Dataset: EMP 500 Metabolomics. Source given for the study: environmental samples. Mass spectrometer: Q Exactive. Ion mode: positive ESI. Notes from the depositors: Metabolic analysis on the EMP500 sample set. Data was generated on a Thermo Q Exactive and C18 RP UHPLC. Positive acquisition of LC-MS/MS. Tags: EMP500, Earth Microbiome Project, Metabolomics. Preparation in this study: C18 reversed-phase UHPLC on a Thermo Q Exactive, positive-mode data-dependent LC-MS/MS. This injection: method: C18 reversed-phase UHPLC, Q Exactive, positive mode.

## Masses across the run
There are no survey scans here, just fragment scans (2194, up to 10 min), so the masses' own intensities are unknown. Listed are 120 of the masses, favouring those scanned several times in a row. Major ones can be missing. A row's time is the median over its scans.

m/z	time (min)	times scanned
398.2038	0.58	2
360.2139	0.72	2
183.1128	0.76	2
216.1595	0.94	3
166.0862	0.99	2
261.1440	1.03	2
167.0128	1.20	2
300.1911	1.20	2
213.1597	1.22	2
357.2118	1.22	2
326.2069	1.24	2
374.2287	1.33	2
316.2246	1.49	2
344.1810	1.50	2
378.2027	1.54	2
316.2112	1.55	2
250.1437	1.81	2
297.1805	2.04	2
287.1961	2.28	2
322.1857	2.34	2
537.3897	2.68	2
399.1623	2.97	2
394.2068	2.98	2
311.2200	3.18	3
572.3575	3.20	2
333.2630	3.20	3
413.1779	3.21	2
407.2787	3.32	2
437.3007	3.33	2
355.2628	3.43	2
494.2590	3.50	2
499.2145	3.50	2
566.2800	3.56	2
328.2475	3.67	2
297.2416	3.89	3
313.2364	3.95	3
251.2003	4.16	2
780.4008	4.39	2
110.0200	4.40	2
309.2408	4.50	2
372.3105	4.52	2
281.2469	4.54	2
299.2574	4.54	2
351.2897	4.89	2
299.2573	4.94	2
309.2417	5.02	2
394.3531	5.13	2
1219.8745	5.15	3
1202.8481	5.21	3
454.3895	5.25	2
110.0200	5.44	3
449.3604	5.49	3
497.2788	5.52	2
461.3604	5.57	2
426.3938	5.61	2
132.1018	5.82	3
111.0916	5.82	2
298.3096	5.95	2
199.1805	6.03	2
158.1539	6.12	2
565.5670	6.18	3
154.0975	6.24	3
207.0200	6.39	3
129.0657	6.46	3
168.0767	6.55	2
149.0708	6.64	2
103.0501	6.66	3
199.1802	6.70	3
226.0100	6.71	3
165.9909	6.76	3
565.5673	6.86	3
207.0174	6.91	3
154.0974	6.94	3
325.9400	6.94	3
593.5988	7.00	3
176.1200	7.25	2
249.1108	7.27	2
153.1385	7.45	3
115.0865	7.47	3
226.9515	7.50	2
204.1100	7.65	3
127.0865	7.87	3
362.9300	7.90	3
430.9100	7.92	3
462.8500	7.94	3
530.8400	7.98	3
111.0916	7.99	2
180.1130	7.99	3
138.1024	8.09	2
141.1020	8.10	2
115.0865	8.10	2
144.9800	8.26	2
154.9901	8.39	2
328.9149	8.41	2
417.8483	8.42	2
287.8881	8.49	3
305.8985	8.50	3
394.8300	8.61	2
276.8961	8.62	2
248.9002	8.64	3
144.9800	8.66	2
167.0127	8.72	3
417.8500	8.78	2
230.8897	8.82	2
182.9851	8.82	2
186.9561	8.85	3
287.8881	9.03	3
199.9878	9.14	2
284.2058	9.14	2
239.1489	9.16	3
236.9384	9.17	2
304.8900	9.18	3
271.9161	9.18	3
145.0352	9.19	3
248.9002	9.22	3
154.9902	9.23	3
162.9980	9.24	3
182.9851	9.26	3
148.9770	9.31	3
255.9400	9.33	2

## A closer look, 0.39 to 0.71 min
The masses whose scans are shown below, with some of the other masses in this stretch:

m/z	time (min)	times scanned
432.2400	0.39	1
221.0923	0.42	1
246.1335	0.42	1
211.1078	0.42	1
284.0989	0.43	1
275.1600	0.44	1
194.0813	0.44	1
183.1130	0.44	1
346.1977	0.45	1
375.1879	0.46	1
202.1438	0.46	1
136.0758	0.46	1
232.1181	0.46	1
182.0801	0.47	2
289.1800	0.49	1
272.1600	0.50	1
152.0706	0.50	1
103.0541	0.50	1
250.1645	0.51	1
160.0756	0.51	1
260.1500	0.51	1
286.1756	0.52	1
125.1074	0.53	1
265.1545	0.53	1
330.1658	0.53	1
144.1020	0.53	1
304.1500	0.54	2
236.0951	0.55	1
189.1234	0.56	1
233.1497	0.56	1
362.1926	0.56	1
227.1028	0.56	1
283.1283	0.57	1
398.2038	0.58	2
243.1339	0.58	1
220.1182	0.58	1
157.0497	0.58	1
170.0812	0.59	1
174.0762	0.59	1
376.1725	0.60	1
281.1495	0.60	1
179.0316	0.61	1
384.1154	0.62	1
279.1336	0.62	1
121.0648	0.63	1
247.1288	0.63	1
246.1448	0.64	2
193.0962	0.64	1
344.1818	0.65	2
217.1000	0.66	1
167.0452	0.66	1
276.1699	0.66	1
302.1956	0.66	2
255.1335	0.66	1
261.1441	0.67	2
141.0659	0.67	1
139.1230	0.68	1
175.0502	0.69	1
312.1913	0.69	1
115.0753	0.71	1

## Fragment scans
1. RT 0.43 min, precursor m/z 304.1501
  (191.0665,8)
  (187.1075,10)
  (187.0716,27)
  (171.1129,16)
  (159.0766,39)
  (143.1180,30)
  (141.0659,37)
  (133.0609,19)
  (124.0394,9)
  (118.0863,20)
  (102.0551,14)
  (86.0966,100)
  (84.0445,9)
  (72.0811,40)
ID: Ion C12H22N3O6+, likely [M+H]+ of C12H21N3O6; structure open.
Fragment ions: 72.0811 = C4H10N+ | 84.0445 = C4H6NO+ | 86.0966 = C5H12N+ | 102.0551 = C4H8NO2+ | 118.0863 = C5H12NO2+ | 124.0394 = C6H6NO2+ | 133.0609 = C4H9N2O3+ | 141.0659 = C6H9N2O2+ | 143.1180 = C7H15N2O+ | 159.0766 = C6H11N2O3+ | 171.1129 = C8H15N2O2+ | 187.0716 = C7H11N2O4+ | 187.1075 = C8H15N2O3+ | 191.0665 = C6H11N2O5+
Ranked candidates for C12H21N3O6 [M+H]+: Val-Ala-Asp, CC(NC(=O)C(N)C(C)C)C(=O)NC(CC(=O)O)C(=O)O 0.10 | Gly-Ile-Asp, CCC(C)C(NC(=O)CN)C(=O)NC(CC(=O)O)C(=O)O 0.04 | not listed 0.86

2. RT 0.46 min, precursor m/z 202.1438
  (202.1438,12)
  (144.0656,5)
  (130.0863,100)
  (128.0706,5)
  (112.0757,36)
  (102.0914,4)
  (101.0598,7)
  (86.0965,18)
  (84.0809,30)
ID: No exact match. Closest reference: 1-Acetylpiperidine-4-carboxylic acid, CC(=O)N1CCC(C(=O)O)CC1 ([M+H]+ 172.0968), shifted by +30.0470 (+C2H6). (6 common, 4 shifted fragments) Ion C10H20NO3+, neutral C10H19NO3. The link is tentative.
Fragment ions: 84.0809 = C5H10N+ | 86.0965 = C5H12N+ | 112.0757 = C6H10NO+ loss of C4H10O2 | 130.0863 = C6H12NO2+ loss of C4H8O | 202.1438 = precursor

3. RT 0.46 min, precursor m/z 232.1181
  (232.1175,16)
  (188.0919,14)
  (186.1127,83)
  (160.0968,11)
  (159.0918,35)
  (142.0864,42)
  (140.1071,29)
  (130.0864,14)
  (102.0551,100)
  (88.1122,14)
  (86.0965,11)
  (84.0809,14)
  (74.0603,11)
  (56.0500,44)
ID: Ion C10H18NO5+, likely [M+H]+ of C10H17NO5; structure open. Likely class: Carboxylic acids and derivatives.
Fragment ions: 56.0500 = C3H6N+ | 74.0603 = C3H8NO+ | 84.0809 = C5H10N+ | 86.0965 = C5H12N+ | 88.1122 = C5H14N+ | 102.0551 = C4H8NO2+ | 130.0864 = C6H12NO2+ | 140.1071 = C8H14NO+ loss of C2H4O4 | 142.0864 = C7H12NO2+ loss of C3H6O3 | 186.1127 = C9H16NO3+ loss of CH2O2 | 188.0919 = C8H14NO4+ loss of C2H4O | 232.1175 = precursor
Ranked candidates for C10H17NO5 [M+H]+: CCC(C)C(=O)C(=O)NC(C(=O)O)C(C)O (in silico) 0.06 | CC(C)CC(=O)C(=O)NC(C(=O)O)C(C)O (in silico) 0.04 | not listed 0.90

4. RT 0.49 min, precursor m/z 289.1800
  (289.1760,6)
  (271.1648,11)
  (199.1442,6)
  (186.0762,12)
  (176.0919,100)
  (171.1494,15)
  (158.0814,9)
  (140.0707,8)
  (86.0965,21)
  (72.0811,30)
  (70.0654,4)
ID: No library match. No formula scored well. Low-mass fragments fit 86.0965 C5H12N+, 72.0811 C4H10N+.

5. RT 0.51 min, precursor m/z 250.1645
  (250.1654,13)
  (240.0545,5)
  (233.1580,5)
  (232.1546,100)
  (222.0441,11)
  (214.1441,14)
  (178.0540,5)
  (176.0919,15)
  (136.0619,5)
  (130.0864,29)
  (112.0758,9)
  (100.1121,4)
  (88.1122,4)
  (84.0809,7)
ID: Ion C11H24NO5+, likely [M+H]+ of C11H23NO5; structure open.
Fragment ions: 84.0809 = C5H10N+ | 88.1122 = C5H14N+ | 100.1121 = C6H14N+ | 112.0758 = C6H10NO+ | 130.0864 = C6H12NO2+ | 176.0919 = C7H14NO4+ loss of C4H10O | 214.1441 = C11H20NO3+ loss of 2 H2O | 232.1546 = C11H22NO4+ loss of H2O | 250.1654 = precursor
Ranked candidates for C11H23NO5 [M+H]+: 3-[butyl(methyl)amino]-6-(hydroxymethyl)oxane-2,4,5-triol, CCCCN(C)C1C(O)OC(CO)C(O)C1O 0.24 | 3,4,5,6-tetrahydroxy-2-(pentylamino)hexanal, CCCCCNC(C=O)C(O)C(O)C(O)CO 0.11 | CCC(C)N(C)C1C(O)OC(CO)C(O)C1O 0.04 | not listed 0.61

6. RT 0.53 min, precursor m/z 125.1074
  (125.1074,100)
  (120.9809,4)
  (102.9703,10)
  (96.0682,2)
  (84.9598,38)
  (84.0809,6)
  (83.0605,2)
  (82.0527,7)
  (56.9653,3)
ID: Tentative composition C7H13N2+. Another ion of the same compound would help confirm this.

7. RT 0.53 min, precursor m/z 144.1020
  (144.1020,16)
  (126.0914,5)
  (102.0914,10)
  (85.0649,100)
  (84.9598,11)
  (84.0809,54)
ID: Ion formula C7H14NO2+; adduct and structure open.
Fragment ions: 84.0809 = C5H10N+ loss of C2H4O2 | 85.0649 = C5H9O+ loss of C2H5NO | 102.0914 = C5H12NO+ loss of C2H2O | 126.0914 = C7H12NO+ loss of H2O | 144.1020 = precursor

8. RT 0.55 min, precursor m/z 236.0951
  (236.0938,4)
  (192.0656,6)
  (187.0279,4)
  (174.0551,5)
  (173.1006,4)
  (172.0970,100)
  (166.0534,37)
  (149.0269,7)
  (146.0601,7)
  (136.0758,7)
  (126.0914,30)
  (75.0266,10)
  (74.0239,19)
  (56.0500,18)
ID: Ion C9H18NO4S+, likely [M+H]+ of C9H17NO4S; structure open. Likely class: Carboxylic acids and derivatives.
Fragment ions: 56.0500 = C3H6N+ | 74.0239 = C2H4NO2+ | 75.0266 = C3H7S+ | 126.0914 = C7H12NO+ | 136.0758 = C8H10NO+ | 146.0601 = C9H8NO+ | 149.0269 = C5H9O3S+ loss of C4H9NO | 166.0534 = C5H12NO3S+ loss of C4H6O | 172.0970 = C8H14NO3+ loss of CH4OS | 236.0938 = precursor

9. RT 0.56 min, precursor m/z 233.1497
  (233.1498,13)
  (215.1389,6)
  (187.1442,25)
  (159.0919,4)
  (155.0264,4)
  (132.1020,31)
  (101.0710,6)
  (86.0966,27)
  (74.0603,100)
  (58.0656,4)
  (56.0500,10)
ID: Ion C10H21N2O4+, likely [M+H]+ of C10H20N2O4; structure open. Likely class: Carboxylic acids and derivatives.
Fragment ions: 56.0500 = C3H6N+ | 58.0656 = C3H8N+ | 74.0603 = C3H8NO+ | 86.0966 = C5H12N+ | 101.0710 = C4H9N2O+ | 132.1020 = C6H14NO2+ | 187.1442 = C9H19N2O2+ loss of CH2O2 | 215.1389 = C10H19N2O3+ loss of H2O | 233.1498 = precursor

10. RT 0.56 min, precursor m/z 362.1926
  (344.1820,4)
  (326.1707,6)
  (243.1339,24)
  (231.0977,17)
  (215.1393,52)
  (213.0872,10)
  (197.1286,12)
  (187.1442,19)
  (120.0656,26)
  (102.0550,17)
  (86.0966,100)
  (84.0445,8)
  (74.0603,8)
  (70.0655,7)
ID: Ion C15H28N3O7+, likely [M+H]+ of C15H27N3O7; structure open. Likely class: Polypeptides.
Fragment ions: 70.0655 = C4H8N+ | 74.0603 = C3H8NO+ | 84.0445 = C4H6NO+ | 86.0966 = C5H12N+ | 102.0550 = C4H8NO2+ | 120.0656 = C4H10NO3+ | 187.1442 = C9H19N2O2+ | 197.1286 = C10H17N2O2+ | 213.0872 = C9H13N2O4+ | 215.1393 = C10H19N2O3+ | 231.0977 = C9H15N2O5+ | 243.1339 = C11H19N2O4+ | 326.1707 = C15H24N3O5+ loss of 2 H2O | 344.1820 = C15H26N3O6+ loss of H2O
Ranked candidates for C15H27N3O7 [M+H]+: Leu-Glu-Thr, CC(C)CC(N)C(=O)NC(CCC(=O)O)C(=O)NC(C(=O)O)C(C)O 0.09 | Ile-Glu-Thr, CCC(C)C(N)C(=O)NC(CCC(=O)O)C(=O)NC(C(=O)O)C(C)O 0.05 | Leu-Thr-Glu, CC(C)CC(N)C(=O)NC(C(=O)NC(CCC(=O)O)C(=O)O)C(C)O 0.04 | not listed 0.82

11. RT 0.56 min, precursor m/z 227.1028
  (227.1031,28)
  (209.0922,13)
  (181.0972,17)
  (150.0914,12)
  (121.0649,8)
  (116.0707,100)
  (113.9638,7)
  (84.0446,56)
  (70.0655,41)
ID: Putatively PyroGlu-Pro (C10H14N2O4, [M+H]+): O=C1CCC(C(=O)N2CCCC2C(=O)O)N1 Stereochemistry is not determined. (Carboxylic acids and derivatives).
Fragment ions: 70.0655 = C4H8N+ pyrrolinium (proline/pyrrolidine immonium) | 84.0446 = C4H6NO+ (piece *C1CCC(=O)N1) | 116.0707 = C5H10NO2+ | 181.0972 = C9H13N2O2+ loss of CH2O2 | 209.0922 = C10H13N2O3+ loss of H2O | 227.1031 = precursor

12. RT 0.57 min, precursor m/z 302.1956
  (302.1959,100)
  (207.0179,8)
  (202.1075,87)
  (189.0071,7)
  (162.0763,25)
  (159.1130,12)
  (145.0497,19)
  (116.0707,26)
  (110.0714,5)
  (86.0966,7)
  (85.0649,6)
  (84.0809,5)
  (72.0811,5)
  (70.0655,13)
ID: Tentative composition C15H28NO5+.
Fragment ions: 70.0655 = C4H8N+ | 72.0811 = C4H10N+ | 84.0809 = C5H10N+ | 85.0649 = C5H9O+ | 86.0966 = C5H12N+ | 116.0707 = C5H10NO2+ | 145.0497 = C6H9O4+ | 162.0763 = C6H12NO4+ | 202.1075 = C9H16NO4+ | 302.1959 = precursor
Ranked candidates for C15H27NO5 [M+H]+: CC1(C)CC(O)CC(C)(C)N1CCOC(=O)CCC(=O)O 0.20 | CC1(C)CC(O)CC(C)(C)N1C(CCCC(=O)O)C(=O)O (in silico) 0.09 | CC1(C)CC(O)CC(C)(C)N1CCOC(=O)CCOC=O 0.04 | not listed 0.67

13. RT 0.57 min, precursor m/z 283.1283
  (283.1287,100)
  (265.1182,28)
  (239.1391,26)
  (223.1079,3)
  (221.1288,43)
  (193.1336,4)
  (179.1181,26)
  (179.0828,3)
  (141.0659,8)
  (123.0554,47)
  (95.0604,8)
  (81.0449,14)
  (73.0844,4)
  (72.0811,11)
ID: Ion C13H19N2O5+, likely [M+H]+ of C13H18N2O5; structure open. Likely class: Carboxylic acids and derivatives.
Fragment ions: 72.0811 = C4H10N+ | 81.0449 = C4H5N2+ | 95.0604 = C5H7N2+ | 123.0554 = C6H7N2O+ | 141.0659 = C6H9N2O2+ | 179.1181 = C10H15N2O+ | 193.1336 = C11H17N2O+ loss of C2H2O4 | 221.1288 = C12H17N2O2+ loss of CH2O3 | 223.1079 = C11H15N2O3+ loss of C2H4O2 | 239.1391 = C12H19N2O3+ loss of CO2 | 265.1182 = C13H17N2O4+ loss of H2O | 283.1287 = precursor

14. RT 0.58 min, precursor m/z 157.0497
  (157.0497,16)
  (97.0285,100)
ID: Tentative composition C7H9O4+.
Fragment ions: 97.0285 = C5H5O2+ loss of C2H4O2 | 157.0497 = precursor

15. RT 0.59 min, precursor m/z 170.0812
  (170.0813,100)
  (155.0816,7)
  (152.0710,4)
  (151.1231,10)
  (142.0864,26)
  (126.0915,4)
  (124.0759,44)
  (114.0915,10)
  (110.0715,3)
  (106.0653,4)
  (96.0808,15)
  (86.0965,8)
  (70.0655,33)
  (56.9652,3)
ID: Ion formula C8H12NO3+; adduct and structure open.
Fragment ions: 70.0655 = C4H8N+ | 86.0965 = C5H12N+ loss of C3O3 | 96.0808 = C6H10N+ loss of C2H2O3 | 106.0653 = C7H8N+ loss of CH2O2 + H2O | 114.0915 = C6H12NO+ loss of C2O2 | 124.0759 = C7H10NO+ loss of CH2O2 | 126.0915 = C7H12NO+ loss of CO2 | 142.0864 = C7H12NO2+ loss of CO | 152.0710 = C8H10NO2+ loss of H2O | 170.0813 = precursor
Ranked candidates for C8H11NO3 [M+H]+: CC1OC(=O)C2CCCN2C1=O 0.13 | not listed 0.87

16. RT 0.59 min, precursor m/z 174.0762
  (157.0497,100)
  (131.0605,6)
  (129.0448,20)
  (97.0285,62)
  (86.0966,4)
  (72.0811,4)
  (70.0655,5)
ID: Ion formula C7H12NO4+; adduct and structure open.
Fragment ions: 97.0285 = C5H5O2+ loss of C2H7NO2 | 157.0497 = C7H9O4+ loss of NH3
Ranked candidates for C7H8O4 [M+NH4]+: [(2R)-4-methyl-5-oxo-2H-furan-2-yl] acetate, CC(=O)OC1C=C(C)C(=O)O1 0.09 | 4-carboxymethyl-3-methylbut-2-en-1,4-olide, CC1=CC(=O)OC1CC(=O)O 0.05 | not listed 0.86

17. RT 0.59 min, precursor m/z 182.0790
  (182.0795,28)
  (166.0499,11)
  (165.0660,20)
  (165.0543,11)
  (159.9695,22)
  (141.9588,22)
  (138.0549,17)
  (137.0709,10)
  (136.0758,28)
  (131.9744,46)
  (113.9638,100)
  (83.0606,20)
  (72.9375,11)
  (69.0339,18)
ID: Ion formula C7H13NNaO3+; adduct and structure open. Another ion of the same compound would help confirm this. Some main peaks are unassigned, so the spectrum may be mixed.

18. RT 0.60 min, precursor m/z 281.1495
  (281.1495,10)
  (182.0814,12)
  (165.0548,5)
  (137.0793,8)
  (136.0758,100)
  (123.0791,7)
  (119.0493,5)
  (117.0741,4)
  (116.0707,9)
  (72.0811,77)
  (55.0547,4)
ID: [M+H]+ of C14H20N2O4; a weak lead is Val-Tyr, CC(C)C(N)C(=O)NC(Cc1ccc(O)cc1)C(=O)O or something close to it. Likely class: Carboxylic acids and derivatives.
Fragment ions: 55.0547 = C4H7+ | 72.0811 = C4H10N+ | 116.0707 = C5H10NO2+ | 119.0493 = C8H7O+ | 136.0758 = C8H10NO+ | 165.0548 = C9H9O3+ | 182.0814 = C9H12NO3+ loss of C5H9NO | 281.1495 = precursor
Ranked candidates for C14H20N2O4 [M+H]+: Val-Tyr, CC(C)C(N)C(=O)NC(Cc1ccc(O)cc1)C(=O)O 0.22 | Tyrosyl-Valine, CC(C)C(NC(=O)C(N)Cc1ccc(O)cc1)C(=O)O 0.05 | not listed 0.73

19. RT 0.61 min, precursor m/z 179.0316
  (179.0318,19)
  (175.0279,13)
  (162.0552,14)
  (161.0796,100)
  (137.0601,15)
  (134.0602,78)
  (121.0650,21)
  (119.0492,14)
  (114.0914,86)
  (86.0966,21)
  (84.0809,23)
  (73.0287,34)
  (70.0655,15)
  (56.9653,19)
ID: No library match. No formula scored well. Low-mass fragments fit 73.0287 C3H5O2+.

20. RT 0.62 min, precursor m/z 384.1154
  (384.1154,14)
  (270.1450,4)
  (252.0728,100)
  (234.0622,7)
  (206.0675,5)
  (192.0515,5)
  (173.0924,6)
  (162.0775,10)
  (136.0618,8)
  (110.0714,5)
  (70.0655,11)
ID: [M+H]+ of C14H17N5O8. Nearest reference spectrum S-N6-succinyladenosine, O=C(O)CC(Nc1ncnc2c1ncn2C1OC(CO)C(O)C1O)C(=O)O; the fit is partial, so an isomer is as likely. (Nucleosides, nucleotides, and analogues > Purine nucleosides).
Fragment ions: 136.0618 = C5H6N5+ | 162.0775 = C7H8N5+ | 206.0675 = C8H8N5O2+ | 252.0728 = C9H10N5O4+ | 384.1154 = precursor

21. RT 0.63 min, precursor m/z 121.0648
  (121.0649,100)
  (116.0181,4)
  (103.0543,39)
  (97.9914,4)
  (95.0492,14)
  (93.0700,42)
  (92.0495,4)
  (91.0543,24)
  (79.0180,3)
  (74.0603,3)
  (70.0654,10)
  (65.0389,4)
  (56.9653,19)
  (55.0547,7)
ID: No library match. No formula scored well. Losses from the precursor: H2O to 103.0543, CO to 93.0700, CH2O to 91.0543. Low-mass fragments fit 103.0543 C8H7+, 93.0700 C7H9+, 92.0495 C6H6N+, 91.0543 C7H7+, 79.0180 C5H3O+, 65.0389 C5H5+, 55.0547 C4H7+.

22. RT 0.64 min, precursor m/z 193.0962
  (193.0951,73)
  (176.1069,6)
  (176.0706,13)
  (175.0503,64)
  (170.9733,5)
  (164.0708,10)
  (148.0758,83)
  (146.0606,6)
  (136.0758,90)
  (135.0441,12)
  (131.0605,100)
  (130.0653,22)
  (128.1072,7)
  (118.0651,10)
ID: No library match. Ranked ion formulas (unconfirmed): C10H13N2O2+ 0.83. Top candidate: [M+H]+ of C10H12N2O2. Assuming C10H13N2O2+: assigned product ions: 176.0706 C10H10NO2+, 164.0708 C9H10NO2+, 148.0758 C9H10NO+, 146.0606 C9H8NO+, 136.0758 C8H10NO+, 135.0441 C8H7O2+, 131.0605 C8H7N2+, 130.0653 C9H8N+, 118.0651 C8H8N+. Losses from the precursor: NH3 to 176.0706, CH3NO to 148.0758, C2H5NO2 to 118.0651.

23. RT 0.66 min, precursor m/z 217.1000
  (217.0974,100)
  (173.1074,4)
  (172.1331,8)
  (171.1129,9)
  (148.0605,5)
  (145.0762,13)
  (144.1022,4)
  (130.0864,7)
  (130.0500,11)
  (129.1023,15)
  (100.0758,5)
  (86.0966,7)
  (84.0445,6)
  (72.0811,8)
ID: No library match. No formula scored well. Low-mass fragments fit 144.1022 C7H14NO2+, 86.0966 C5H12N+, 84.0445 C4H6NO+, 72.0811 C4H10N+.

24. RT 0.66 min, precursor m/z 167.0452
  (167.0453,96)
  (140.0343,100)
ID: Ion C7H7N2O3+, likely [M+H]+ of C7H6N2O3; structure open. Likely class: Pyridines and derivatives.
Fragment ions: 140.0343 = C6H6NO3+ loss of HCN | 167.0453 = precursor
Ranked candidates for C7H6N2O3 [M+H]+: 6-carbamoylpyridine-2-carboxylic acid, NC(=O)c1cccc(C(=O)O)n1 0.12 | 2-carbamoylpyridine-4-carboxylic acid, NC(=O)c1cc(C(=O)O)ccn1 0.08 | not listed 0.80

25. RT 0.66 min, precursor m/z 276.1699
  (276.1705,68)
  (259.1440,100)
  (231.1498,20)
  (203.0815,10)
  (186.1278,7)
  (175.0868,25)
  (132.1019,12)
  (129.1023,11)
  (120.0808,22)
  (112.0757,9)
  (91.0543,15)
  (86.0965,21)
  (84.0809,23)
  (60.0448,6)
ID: Ion formula C15H22N3O2+; adduct and structure open. Likely class: Carboxylic acids and derivatives.
Fragment ions: 60.0448 = C2H6NO+ | 84.0809 = C5H10N+ | 86.0965 = C5H12N+ | 91.0543 = C7H7+ | 112.0757 = C6H10NO+ | 120.0808 = C8H10N+ | 129.1023 = C6H13N2O+ | 132.1019 = C6H14NO2+ | 175.0868 = C10H11N2O+ | 186.1278 = C13H16N+ loss of C2H6N2O2 | 203.0815 = C11H11N2O2+ loss of C4H11N | 231.1498 = C14H19N2O+ loss of CH3NO | 259.1440 = C15H19N2O2+ loss of NH3 | 276.1705 = precursor
Ranked candidates for C15H21N3O2 [M+H]+: 3-(4-aminobutyl)-6-benzylpiperazine-2,5-dione, NCCCCC1NC(=O)C(Cc2ccccc2)NC1=O 0.41 | not listed 0.59

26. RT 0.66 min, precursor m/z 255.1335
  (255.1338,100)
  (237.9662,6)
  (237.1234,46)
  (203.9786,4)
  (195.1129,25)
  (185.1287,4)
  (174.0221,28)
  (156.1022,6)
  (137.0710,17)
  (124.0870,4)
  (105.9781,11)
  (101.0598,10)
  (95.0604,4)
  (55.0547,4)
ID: Ion C12H19N2O4+, likely [M+H]+ of C12H18N2O4; structure open.
Fragment ions: 55.0547 = C4H7+ | 95.0604 = C5H7N2+ | 101.0598 = C5H9O2+ | 137.0710 = C7H9N2O+ | 156.1022 = C8H14NO2+ loss of C4H5NO2 | 185.1287 = C9H17N2O2+ loss of C3H2O2 | 195.1129 = C10H15N2O2+ loss of C2H4O2 | 237.1234 = C12H17N2O3+ loss of H2O | 255.1338 = precursor

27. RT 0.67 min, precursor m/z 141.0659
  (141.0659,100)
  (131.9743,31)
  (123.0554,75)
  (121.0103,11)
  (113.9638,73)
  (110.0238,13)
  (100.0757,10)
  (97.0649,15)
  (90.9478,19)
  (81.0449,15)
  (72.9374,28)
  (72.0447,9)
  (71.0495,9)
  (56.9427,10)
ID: Ion C6H9N2O2+, likely [M+H]+ of C6H8N2O2; structure open.

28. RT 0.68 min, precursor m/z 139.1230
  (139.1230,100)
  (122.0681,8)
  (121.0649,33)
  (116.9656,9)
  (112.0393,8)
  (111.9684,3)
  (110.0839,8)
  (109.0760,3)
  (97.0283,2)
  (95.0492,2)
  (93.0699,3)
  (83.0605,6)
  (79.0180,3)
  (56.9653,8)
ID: Tentative composition C8H15N2+.

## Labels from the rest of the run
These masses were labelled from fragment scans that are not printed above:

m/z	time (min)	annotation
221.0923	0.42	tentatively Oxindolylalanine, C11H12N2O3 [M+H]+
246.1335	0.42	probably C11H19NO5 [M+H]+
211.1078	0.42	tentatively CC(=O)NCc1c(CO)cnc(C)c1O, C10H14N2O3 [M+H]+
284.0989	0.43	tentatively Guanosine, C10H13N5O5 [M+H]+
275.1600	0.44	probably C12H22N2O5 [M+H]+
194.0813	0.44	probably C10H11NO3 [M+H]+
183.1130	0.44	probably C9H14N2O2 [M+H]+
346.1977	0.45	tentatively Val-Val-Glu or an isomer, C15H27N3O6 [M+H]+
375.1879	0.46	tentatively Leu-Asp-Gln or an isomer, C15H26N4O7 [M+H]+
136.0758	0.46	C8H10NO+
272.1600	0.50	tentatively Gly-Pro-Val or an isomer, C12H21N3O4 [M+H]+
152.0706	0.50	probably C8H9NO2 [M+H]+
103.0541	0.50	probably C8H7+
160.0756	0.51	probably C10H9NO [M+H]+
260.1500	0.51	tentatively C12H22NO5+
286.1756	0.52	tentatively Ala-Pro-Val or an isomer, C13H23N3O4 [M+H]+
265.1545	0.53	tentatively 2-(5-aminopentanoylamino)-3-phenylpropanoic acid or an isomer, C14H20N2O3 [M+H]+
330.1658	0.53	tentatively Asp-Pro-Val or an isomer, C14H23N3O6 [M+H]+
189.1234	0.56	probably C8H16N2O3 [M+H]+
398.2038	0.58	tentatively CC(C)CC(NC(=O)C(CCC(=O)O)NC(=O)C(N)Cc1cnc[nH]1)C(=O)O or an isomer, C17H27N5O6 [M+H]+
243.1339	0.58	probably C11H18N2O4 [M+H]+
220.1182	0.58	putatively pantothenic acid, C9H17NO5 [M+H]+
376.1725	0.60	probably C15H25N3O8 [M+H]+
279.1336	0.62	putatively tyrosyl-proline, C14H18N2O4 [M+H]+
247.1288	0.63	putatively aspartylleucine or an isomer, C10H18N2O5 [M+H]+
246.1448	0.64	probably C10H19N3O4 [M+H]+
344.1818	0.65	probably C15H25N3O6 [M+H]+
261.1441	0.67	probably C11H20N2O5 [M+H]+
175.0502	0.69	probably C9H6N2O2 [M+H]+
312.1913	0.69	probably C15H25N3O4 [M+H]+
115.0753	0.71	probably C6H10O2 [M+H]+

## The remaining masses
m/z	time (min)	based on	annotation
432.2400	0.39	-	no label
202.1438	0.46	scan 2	probably C10H19NO3 [M+H]+
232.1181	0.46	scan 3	probably C10H17NO5 [M+H]+
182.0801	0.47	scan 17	probably C7H13NNaO3+ (the spectrum may be mixed)
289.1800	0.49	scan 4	no label
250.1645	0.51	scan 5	probably C11H23NO5 [M+H]+
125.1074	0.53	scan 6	tentatively C7H13N2+
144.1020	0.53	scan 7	C7H14NO2+
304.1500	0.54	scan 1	probably C12H21N3O6 [M+H]+
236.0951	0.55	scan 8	probably C9H17NO4S [M+H]+
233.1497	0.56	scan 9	probably C10H20N2O4 [M+H]+
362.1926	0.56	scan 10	probably C15H27N3O7 [M+H]+
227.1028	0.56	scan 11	putatively PyroGlu-Pro, C10H14N2O4 [M+H]+
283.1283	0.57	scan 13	probably C13H18N2O5 [M+H]+
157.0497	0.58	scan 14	tentatively C7H9O4+
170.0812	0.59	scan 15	C8H12NO3+
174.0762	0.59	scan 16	C7H12NO4+
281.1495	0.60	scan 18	tentatively Val-Tyr or an isomer, C14H20N2O4 [M+H]+
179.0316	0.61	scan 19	no label
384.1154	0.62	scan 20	tentatively S-N6-succinyladenosine or an isomer, C14H17N5O8 [M+H]+
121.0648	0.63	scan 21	no label
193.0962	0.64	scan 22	no label
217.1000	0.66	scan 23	no label
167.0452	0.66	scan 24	probably C7H6N2O3 [M+H]+
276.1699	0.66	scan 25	C15H22N3O2+
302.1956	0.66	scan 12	tentatively C15H28NO5+
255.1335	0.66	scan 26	probably C12H18N2O4 [M+H]+
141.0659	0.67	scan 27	probably C6H8N2O2 [M+H]+
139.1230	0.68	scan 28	tentatively C8H15N2+